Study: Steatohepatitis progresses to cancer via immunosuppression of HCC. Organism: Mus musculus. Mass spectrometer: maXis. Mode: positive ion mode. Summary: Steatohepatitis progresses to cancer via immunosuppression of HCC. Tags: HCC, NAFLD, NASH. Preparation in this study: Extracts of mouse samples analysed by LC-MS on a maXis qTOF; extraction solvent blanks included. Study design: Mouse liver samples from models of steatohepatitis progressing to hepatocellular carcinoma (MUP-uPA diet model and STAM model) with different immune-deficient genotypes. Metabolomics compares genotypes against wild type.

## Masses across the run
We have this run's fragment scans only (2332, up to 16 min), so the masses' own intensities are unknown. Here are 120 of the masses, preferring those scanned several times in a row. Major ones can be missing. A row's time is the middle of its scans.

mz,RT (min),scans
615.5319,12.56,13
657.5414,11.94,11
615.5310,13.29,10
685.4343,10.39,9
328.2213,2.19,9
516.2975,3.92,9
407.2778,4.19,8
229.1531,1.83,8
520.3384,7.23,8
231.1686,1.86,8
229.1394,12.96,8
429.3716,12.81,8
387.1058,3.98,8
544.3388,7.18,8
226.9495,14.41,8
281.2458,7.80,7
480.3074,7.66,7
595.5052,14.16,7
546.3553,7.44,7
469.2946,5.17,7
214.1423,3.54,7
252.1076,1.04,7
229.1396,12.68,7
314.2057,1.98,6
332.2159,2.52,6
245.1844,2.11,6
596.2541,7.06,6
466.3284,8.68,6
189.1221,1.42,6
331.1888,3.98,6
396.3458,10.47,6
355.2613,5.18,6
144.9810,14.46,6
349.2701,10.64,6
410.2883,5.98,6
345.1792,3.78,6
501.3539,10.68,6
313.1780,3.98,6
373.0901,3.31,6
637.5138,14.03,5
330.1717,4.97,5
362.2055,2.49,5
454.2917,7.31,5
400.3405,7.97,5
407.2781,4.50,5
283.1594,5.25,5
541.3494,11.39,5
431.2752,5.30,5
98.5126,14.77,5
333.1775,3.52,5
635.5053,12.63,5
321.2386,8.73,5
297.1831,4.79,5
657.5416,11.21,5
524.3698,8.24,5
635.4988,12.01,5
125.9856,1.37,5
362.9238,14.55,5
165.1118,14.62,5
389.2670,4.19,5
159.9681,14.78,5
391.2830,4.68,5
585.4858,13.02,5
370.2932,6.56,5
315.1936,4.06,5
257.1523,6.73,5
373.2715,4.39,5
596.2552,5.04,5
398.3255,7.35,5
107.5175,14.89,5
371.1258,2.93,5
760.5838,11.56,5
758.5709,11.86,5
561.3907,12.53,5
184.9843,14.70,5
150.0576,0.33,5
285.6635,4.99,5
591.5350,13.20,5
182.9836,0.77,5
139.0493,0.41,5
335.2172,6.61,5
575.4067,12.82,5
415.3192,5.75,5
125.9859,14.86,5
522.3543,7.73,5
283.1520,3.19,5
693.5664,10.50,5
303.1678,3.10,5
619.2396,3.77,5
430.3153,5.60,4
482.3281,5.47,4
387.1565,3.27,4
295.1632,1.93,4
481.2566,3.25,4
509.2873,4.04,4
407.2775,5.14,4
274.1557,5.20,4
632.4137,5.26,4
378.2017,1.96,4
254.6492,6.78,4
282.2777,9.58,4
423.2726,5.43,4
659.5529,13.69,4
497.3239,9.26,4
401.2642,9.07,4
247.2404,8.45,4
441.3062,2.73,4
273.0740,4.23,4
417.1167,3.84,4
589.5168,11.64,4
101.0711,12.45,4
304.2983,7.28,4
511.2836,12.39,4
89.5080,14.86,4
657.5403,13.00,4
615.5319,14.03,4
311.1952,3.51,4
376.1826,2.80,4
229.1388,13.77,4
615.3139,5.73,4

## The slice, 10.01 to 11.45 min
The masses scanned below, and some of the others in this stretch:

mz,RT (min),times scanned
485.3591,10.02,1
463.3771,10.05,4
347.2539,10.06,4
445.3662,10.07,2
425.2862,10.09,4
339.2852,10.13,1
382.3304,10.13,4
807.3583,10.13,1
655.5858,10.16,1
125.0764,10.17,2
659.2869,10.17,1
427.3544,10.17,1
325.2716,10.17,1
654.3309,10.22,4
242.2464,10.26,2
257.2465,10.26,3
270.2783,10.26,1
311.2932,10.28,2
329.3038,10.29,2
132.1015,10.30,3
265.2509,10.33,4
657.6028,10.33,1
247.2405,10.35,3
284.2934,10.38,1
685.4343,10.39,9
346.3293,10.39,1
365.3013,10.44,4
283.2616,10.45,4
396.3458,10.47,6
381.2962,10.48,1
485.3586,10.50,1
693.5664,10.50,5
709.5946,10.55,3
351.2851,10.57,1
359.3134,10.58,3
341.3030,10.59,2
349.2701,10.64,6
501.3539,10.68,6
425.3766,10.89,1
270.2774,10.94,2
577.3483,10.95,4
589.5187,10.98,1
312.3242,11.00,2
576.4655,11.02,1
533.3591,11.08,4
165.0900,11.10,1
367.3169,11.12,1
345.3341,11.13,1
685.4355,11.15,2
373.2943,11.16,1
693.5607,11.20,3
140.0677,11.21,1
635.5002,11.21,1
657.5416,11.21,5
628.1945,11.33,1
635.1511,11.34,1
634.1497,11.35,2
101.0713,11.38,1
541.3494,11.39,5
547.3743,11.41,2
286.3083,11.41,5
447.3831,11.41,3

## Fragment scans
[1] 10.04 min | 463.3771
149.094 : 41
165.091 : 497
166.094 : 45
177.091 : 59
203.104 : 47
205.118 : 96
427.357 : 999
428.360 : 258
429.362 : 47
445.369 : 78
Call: Assigned ions: 427.357 C29H47O2+, 203.104 C13H15O2+, 177.091 C11H13O2+, 165.091 C10H13O2+, 149.094 C10H13O+. The ion is C29H51O4+.

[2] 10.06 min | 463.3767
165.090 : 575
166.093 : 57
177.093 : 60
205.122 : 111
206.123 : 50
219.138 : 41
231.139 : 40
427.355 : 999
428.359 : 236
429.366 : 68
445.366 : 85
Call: Precursor loses 2 H2O to 427.355. Tentatively Cc1c(C)c2c(c(C)c1O)CCC(C)(CCCC(C)CCCC(C)(O)CCCC(C)(C)O)O2 or a related isomer (C29H50O4, [M+H]+).
Possible structures for C29H50O4 [M+H]+ (probability): Cc1c(C)c2c(c(C)c1O)CCC(C)(CCCC(C)CCCC(C)(O)CCCC(C)(C)O)O2 (37%); CC1=C(C)C(=O)C(CCC(C)(O)CCCC(C)CCCC(C)CCCC(C)(C)O)=C(C)C1=O (10%); Cc1c(C)c2c(c(C)c1O)CCC(C)(CCCC(C)CC(O)CC(C)CCCC(C)(C)O)O2 (9%); Cc1c(C)c2c(c(C)c1O)CC(O)C(C)(CCCC(C)CCCC(C)CCCC(C)CO)O2 (in silico) (4%); none of these (40%)

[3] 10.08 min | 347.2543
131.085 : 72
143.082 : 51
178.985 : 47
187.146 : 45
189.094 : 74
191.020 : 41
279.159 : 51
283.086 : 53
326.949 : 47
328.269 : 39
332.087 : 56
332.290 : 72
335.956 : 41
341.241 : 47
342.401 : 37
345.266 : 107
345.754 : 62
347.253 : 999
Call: Ion formula probably C20H36NaO3+. This scan alone may not settle the call.

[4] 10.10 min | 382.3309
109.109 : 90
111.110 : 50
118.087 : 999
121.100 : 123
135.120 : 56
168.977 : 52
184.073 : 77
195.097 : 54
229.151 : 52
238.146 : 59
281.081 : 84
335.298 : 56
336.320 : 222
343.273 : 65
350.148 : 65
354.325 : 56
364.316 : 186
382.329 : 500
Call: Assigned product ions: 121.100 C9H13+, 118.087 C5H12NO2+. Tentatively the lipid FA 18:1 amide of valine (C23H43NO3, [M+H]+).

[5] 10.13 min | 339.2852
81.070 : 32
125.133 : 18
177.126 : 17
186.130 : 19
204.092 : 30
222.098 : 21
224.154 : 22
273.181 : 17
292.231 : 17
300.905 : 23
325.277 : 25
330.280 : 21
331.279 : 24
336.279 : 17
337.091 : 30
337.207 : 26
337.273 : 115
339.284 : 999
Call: Ion formula probably C21H39O3+. This scan alone may not settle the call.

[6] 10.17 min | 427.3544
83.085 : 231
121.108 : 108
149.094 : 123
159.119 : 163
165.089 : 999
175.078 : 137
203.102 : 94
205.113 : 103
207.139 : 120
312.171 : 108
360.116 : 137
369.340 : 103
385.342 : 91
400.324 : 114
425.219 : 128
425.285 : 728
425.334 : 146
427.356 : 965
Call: Ion formula probably C29H47O2+.

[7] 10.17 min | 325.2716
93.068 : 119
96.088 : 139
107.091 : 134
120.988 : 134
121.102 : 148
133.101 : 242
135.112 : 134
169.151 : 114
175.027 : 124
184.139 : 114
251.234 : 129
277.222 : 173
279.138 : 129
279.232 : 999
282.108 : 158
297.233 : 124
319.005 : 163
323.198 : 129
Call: Assigned product ions: 279.232 C18H31O2+, 133.101 C10H13+. Ion formula probably C20H37O3+. Some main peaks are unassigned, so the spectrum may be mixed.

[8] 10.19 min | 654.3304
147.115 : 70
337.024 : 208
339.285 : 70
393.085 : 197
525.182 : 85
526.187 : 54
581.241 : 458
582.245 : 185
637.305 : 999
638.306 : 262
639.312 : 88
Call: Precursor loses NH3 to 637.305. Ion formula probably C33H54NO8P2+. The call may need more than this one scan.
Possible structures for C33H50O8P2 [M+NH4]+ (probability): CC(C)(C)c1ccc(OP2(=O)OCC3(CO2)COP(=O)(Oc2ccc(C(C)(C)C)cc2C(C)(C)C)OC3)c(C(C)(C)C)c1 (30%); none of these (70%)

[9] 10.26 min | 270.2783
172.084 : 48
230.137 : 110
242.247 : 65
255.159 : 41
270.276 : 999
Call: Precursor loses C2H4 to 242.247. Ion formula probably C17H36NO+.

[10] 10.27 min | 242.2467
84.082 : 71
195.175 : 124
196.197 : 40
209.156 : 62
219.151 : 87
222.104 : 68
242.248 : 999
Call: Ion formula probably C15H32NO+. This scan alone may not settle the call.

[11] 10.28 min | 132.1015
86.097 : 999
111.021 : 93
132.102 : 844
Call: The ion is C6H14NO2+. This scan alone may not settle the call.

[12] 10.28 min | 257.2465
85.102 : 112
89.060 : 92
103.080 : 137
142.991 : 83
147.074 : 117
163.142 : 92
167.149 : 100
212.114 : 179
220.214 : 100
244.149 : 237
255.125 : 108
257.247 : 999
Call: C16H33O2+; most likely C16H32O2 as [M+H]+. No structure assigned.

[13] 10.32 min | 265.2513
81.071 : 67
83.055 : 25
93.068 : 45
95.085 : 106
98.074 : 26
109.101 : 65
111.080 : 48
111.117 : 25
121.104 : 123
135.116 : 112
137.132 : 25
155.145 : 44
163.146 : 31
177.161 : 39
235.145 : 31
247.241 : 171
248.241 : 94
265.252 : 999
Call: Precursor loses H2O to 247.241. The ion is C18H33O+.

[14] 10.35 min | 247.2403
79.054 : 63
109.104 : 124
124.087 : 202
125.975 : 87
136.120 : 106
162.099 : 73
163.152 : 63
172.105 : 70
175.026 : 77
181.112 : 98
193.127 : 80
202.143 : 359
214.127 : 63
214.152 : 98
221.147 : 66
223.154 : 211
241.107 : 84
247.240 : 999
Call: Ion formula probably C18H31+. This scan alone may not settle the call. Some main peaks are unassigned, so the spectrum may be mixed.

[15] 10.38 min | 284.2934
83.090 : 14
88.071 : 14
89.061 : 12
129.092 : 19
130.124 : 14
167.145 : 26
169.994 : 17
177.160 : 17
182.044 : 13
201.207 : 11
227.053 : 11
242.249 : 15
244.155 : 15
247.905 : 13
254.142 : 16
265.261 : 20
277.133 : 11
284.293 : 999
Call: Ion formula probably C18H38NO+.

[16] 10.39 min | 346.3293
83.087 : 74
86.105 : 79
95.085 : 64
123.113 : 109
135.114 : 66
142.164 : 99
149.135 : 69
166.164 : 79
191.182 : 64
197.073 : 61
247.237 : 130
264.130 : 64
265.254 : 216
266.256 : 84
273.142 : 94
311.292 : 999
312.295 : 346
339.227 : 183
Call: Precursor loses H2O + NH3 to 311.292. Assigned ions: 311.292 C20H39O2+, 95.085 C7H11+. Ion formula probably C20H44NO3+.
Possible structures for C20H40O3 [M+NH4]+ (probability): 3-hydroxyeicosanoate, CCCCCCCCCCCCCCCCCC(O)CC(=O)O (14%); 2-hydroxybutyl hexadecanoate, CCCCCCCCCCCCCCCC(=O)OCC(O)CC (13%); omega-hydroxy-3,7,11,15-tetramethyl-hexadecanoate, CC(CO)CCCC(C)CCCC(C)CCCC(C)CC(=O)O (8%); ethyl 12-hydroxyoctadecanoate, CCCCCCC(O)CCCCCCCCCCC(=O)OCC (8%); 2-hydroxypropyl heptadecanoate, CCCCCCCCCCCCCCCCC(=O)OCC(C)O (6%); none of these (51%)

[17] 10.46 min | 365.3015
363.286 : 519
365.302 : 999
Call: The ion is C21H42NaO3+. Another ion of the same compound would help confirm this.

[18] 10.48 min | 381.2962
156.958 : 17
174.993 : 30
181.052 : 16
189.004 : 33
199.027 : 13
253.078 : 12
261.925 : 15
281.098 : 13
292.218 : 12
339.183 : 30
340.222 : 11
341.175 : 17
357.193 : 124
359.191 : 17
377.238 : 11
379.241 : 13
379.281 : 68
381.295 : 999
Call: Ion formula probably C21H42NaO4+. This scan alone may not settle the call.

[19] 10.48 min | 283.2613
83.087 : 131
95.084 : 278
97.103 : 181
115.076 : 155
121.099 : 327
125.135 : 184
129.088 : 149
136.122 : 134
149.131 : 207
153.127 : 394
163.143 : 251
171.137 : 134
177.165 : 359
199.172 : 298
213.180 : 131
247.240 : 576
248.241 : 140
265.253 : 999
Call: Precursor loses 2 H2O to 247.240. Assigned ions: 265.253 C18H33O+, 247.240 C18H31+. The ion is C18H35O2+.

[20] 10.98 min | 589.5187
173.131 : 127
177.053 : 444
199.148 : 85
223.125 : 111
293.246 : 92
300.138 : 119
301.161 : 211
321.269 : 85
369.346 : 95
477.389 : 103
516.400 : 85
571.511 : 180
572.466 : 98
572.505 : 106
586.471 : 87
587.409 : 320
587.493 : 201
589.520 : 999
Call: No annotation.

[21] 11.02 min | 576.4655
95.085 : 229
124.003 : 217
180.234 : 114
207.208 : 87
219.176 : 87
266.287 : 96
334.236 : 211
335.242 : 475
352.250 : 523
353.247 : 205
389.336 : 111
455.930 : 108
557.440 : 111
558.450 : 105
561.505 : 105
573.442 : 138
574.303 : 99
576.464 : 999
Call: By mass alone: 95.085 C7H11+.

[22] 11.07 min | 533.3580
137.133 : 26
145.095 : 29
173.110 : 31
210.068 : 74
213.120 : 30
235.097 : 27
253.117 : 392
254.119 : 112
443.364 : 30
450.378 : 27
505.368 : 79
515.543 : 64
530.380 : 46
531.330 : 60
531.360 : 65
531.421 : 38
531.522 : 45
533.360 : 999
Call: By mass alone: 145.095 C6H13N2O2+, 137.133 C10H17+.

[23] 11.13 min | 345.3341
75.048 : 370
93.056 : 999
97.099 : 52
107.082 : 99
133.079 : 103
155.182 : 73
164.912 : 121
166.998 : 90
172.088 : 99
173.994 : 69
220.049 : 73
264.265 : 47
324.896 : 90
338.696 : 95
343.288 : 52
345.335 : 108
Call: Ion formula probably C21H45O3+.

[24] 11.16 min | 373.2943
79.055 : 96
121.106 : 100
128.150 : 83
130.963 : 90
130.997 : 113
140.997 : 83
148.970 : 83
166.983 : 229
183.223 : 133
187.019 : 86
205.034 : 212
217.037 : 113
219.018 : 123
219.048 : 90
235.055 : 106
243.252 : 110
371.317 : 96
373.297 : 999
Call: By mass alone: 79.055 C6H7+.

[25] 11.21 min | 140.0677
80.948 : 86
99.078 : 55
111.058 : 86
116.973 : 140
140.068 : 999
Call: The ion is C5H11NNaO2+. Another ion of the same compound would help confirm this.

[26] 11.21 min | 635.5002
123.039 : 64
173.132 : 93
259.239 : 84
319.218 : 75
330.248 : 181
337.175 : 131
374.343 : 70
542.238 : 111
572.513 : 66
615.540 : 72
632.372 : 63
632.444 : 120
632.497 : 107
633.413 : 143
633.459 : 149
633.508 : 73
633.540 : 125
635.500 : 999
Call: Ion formula probably C40H68NaO4+. Another ion of the same compound would help confirm this.

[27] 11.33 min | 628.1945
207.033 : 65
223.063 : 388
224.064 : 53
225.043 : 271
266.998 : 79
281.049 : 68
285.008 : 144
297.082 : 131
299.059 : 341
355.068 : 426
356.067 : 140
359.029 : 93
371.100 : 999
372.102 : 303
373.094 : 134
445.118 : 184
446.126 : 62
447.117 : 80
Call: Reads as siloxane background ion.

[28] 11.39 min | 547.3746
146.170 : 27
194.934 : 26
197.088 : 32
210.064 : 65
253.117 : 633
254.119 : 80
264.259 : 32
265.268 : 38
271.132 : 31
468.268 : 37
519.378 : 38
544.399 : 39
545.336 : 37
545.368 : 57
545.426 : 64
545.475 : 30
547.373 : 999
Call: Candidate ion formulas, none certain: C28H55N2O6S+, score 0.08.

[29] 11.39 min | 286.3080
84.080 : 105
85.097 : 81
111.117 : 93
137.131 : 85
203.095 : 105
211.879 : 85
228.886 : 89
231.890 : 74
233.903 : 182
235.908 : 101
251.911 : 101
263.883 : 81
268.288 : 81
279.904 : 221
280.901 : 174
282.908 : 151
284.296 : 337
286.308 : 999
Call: Ion formula probably C18H40NO+. This scan alone may not settle the call.

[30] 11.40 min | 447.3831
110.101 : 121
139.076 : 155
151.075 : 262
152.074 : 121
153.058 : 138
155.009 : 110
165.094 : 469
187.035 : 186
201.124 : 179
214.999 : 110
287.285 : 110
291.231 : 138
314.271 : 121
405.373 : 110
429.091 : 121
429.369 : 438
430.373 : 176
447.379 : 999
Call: Precursor loses C2H2O to 405.373. Ion formula probably C29H51O3+.

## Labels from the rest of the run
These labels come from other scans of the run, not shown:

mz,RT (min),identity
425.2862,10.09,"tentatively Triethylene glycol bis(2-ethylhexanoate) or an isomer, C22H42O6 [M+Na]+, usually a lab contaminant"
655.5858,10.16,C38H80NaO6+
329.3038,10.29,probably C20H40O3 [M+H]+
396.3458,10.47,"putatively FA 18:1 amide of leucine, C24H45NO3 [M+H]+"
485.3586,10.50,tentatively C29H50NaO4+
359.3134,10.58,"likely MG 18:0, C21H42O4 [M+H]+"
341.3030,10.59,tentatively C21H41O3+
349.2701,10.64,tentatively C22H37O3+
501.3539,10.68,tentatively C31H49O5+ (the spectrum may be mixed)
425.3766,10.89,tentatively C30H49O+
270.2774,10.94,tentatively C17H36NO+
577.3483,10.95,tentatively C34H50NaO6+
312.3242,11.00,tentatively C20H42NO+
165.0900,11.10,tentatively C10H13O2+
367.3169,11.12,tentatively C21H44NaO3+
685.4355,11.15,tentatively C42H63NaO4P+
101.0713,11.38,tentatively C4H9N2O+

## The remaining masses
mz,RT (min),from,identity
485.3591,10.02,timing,probably [M+Na]+ of the molecule that gives 463.3771 (C29H50O4)
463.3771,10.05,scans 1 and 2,"tentatively Cc1c(C)c2c(c(C)c1O)CCC(C)(CCCC(C)CCCC(C)(O)CCCC(C)(C)O)O2 or an isomer, C29H50O4 [M+H]+"
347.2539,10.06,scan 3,tentatively C20H36NaO3+
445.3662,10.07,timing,probably [M+H-H2O]+ of the molecule that gives 463.3771 (C29H50O4)
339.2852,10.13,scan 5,tentatively C21H39O3+
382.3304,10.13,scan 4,"tentatively FA 18:1 amide of valine, C23H43NO3 [M+H]+"
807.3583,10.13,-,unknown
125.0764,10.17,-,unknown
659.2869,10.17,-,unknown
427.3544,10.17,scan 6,tentatively C29H47O2+
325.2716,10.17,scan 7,tentatively C20H37O3+ (the spectrum may be mixed)
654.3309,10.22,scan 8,tentatively C33H54NO8P2+
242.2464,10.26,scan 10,tentatively C15H32NO+
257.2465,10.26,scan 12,probably C16H32O2 [M+H]+
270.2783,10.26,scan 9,tentatively C17H36NO+
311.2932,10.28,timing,probably [M+H-H2O]+ of the molecule that gives 329.3038 (C20H40O3)
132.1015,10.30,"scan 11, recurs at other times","probably C6H14NO2+ (perhaps background, or a peak's tail)"
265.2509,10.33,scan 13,probably C18H33O+
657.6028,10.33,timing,probably [2M+H]+ of the molecule that gives 329.3038 (C20H40O3)
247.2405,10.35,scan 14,tentatively C18H31+ (the spectrum may be mixed)
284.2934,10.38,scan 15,tentatively C18H38NO+
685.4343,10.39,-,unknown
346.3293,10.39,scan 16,tentatively C20H44NO3+
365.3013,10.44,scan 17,probably C21H42NaO3+
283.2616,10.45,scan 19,probably C18H35O2+
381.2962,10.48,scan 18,tentatively C21H42NaO4+
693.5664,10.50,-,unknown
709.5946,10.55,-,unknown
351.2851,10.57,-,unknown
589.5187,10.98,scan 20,unknown
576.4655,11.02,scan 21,unknown
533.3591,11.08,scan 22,unknown
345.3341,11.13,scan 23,tentatively C21H45O3+
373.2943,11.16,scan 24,unknown
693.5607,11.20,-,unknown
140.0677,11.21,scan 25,probably C5H11NNaO2+
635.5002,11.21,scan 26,tentatively C40H68NaO4+
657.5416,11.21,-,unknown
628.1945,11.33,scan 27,probably a siloxane background ion
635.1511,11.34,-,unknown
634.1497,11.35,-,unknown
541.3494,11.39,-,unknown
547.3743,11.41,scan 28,unknown
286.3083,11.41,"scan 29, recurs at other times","tentatively C18H40NO+ (perhaps background, or a peak's tail)"
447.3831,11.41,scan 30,tentatively C29H51O3+

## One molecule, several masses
- At 10.05 min, 3 masses probably come from one molecule, tentatively Cc1c(C)c2c(c(C)c1O)CCC(C)(CCCC(C)CCCC(C)(O)CCCC(C)(C)O)O2 or an isomer (C29H50O4): 463.3771 [M+H]+, 485.3591 [M+Na]+ and 445.3662 [M+H-H2O]+.
- At 10.29 min, 3 masses probably come from one molecule, C20H40O3: 329.3038 [M+H]+, 311.2932 [M+H-H2O]+ and 657.6028 [2M+H]+.